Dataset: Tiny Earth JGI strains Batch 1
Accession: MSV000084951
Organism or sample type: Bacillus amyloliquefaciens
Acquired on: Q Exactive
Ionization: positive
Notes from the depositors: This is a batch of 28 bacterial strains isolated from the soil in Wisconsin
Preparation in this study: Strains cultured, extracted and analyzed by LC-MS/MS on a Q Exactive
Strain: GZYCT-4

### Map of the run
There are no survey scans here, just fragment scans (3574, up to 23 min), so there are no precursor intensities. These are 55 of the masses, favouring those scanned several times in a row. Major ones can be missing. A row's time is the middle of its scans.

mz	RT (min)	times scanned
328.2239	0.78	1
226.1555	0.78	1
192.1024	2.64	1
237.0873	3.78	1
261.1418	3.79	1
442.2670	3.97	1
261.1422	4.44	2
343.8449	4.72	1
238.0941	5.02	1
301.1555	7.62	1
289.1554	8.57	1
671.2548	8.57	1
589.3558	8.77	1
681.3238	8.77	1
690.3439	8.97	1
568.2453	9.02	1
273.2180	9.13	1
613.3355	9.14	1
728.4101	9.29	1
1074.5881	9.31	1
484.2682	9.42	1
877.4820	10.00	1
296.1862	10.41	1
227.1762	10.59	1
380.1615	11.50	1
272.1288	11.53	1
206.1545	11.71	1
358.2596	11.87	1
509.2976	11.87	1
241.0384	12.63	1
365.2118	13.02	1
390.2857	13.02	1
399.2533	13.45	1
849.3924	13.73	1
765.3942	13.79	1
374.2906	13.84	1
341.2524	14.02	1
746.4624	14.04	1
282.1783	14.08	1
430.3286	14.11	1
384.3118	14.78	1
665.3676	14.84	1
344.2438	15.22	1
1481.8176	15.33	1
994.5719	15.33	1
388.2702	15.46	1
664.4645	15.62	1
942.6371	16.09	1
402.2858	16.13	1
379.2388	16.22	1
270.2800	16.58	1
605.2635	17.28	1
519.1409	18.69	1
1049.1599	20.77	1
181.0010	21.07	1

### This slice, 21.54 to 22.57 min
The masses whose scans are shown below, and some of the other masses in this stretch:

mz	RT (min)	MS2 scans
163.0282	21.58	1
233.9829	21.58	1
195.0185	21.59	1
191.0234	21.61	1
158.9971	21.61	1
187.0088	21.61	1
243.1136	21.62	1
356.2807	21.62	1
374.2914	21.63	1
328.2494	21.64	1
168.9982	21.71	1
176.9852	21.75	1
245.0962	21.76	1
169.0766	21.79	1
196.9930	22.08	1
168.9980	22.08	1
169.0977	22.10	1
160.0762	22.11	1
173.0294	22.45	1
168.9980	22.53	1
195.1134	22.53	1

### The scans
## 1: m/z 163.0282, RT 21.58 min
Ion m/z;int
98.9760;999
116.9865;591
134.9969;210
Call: Reads as inorganic or metal-containing ion. (p = 0.80)

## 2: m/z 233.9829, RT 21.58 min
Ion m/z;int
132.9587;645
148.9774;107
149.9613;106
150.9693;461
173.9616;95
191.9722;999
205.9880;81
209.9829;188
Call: Reads as inorganic or metal-containing ion. (p = 0.80)

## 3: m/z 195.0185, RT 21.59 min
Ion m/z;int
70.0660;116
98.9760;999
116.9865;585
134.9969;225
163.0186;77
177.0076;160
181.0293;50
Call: Likely calcium adduct ion: CaC4H11O6+. (p = 0.76)

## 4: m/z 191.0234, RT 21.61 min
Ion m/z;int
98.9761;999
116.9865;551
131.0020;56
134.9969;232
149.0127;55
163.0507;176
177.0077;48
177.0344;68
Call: Likely calcium adduct ion: CaC5H11O5+. (p = 0.88)

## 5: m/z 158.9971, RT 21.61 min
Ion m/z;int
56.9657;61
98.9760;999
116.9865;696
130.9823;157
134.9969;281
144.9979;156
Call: Reads as inorganic or metal-containing ion. (p = 0.80)

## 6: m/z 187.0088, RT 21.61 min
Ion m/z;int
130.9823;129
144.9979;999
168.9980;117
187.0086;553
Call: Reads as inorganic or metal-containing ion. This scan alone may not settle the call. (p = 0.78)

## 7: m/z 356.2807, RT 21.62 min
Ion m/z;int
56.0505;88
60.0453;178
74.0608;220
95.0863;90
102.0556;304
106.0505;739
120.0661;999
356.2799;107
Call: Ion C20H38NO4+, likely [M+H]+ of C20H37NO4; structure open. (p = 0.97). Likely class: Carboxylic acids and derivatives.
Peak formulas, by exact mass: 356.2799: C20H38NO4+ precursor; 120.0661: C4H10NO3+; 106.0505: C3H8NO3+; 102.0556: C4H8NO2+; 95.0863: C7H11+; 74.0608: C3H8NO+; 60.0453: C2H6NO+; 56.0505: C3H6N+

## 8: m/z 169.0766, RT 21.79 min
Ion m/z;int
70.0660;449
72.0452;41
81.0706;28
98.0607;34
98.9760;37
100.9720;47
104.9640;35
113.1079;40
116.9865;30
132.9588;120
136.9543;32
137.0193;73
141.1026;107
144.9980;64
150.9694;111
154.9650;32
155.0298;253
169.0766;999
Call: Ion formula probably C11H9N2+. The call may need more than this one scan.

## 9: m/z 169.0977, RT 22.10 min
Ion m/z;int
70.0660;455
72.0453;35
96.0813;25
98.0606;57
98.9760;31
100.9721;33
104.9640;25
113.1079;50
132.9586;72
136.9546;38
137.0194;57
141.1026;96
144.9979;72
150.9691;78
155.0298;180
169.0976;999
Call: Ion C8H13N2O2+, likely [M+H]+ of C8H12N2O2; structure open. (p = 0.79).
Peak formulas, by exact mass: 169.0976: C8H13N2O2+ precursor; 141.1026: C7H13N2O+ (loss of CO); 113.1079: C6H13N2+ (loss of C2O2); 98.0606: C5H8NO+ (loss of C3H5NO); 96.0813: C6H10N+ (loss of C2H3NO2); 72.0453: C3H6NO+ (loss of C5H7NO); 70.0660: C4H8N+ (loss of C4H5NO2)
Candidates for C8H12N2O2 [M+H]+, with the chance of each: Cyclo(-Ala-Pro), CC1N=C(O)C2CCCN2C1=O: 0.45; none of these: 0.55

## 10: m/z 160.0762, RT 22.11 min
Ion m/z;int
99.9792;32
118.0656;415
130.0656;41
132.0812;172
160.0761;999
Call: [M+H]+ of C10H9NO; probably Indole-3-acetaldehyde, O=CCc1c[nH]c2ccccc12 or a near isomer. (p = 0.74). Likely class: Indoles and derivatives.
Peak formulas, by exact mass: 160.0761: C10H10NO+ precursor; 132.0812: C9H10N+ (loss of CO); 130.0656: C9H8N+ (loss of CH2O); 118.0656: C8H8N+ (loss of C2H2O)
Candidates for C10H9NO [M+H]+, with the chance of each: Indole-3-acetaldehyde, O=CCc1c[nH]c2ccccc12: 0.38; none of these: 0.62

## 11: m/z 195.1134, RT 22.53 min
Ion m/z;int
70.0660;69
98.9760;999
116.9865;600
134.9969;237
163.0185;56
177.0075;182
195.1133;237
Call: Ion formula probably C10H15N2O2+. Some main peaks are unassigned, so the spectrum may be mixed.

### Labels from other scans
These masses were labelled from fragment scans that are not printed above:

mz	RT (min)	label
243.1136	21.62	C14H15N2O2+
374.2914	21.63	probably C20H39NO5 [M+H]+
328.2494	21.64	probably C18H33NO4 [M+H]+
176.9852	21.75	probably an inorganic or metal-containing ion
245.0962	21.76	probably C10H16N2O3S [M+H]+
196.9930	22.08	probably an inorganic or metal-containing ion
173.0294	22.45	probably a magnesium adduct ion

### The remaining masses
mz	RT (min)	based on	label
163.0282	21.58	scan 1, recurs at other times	probably an inorganic or metal-containing ion (perhaps background, or a peak's tail)
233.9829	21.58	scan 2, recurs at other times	probably an inorganic or metal-containing ion (perhaps background, or a peak's tail)
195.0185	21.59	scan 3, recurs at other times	probably a calcium adduct ion (perhaps background, or a peak's tail)
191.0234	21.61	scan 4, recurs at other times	probably a calcium adduct ion (perhaps background, or a peak's tail)
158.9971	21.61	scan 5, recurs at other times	probably an inorganic or metal-containing ion (perhaps background, or a peak's tail)
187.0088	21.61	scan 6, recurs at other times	probably an inorganic or metal-containing ion (perhaps background, or a peak's tail)
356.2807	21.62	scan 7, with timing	probably [M+H-H2O]+ of the molecule that gives 374.2914 (C20H39NO5)
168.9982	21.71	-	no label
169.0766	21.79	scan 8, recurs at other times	tentatively C11H9N2+ (perhaps background, or a peak's tail)
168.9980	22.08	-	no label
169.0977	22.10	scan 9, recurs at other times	probably C8H12N2O2 [M+H]+ (perhaps background, or a peak's tail)
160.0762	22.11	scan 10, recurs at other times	likely Indole-3-acetaldehyde or an isomer, C10H9NO [M+H]+ (perhaps background, or a peak's tail)
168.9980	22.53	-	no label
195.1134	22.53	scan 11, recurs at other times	tentatively C10H15N2O2+ (the spectrum may be mixed) (perhaps background, or a peak's tail)

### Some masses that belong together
- At 21.63 min, 2 masses probably come from one molecule, C20H39NO5: 374.2914 [M+H]+ and 356.2807 [M+H-H2O]+.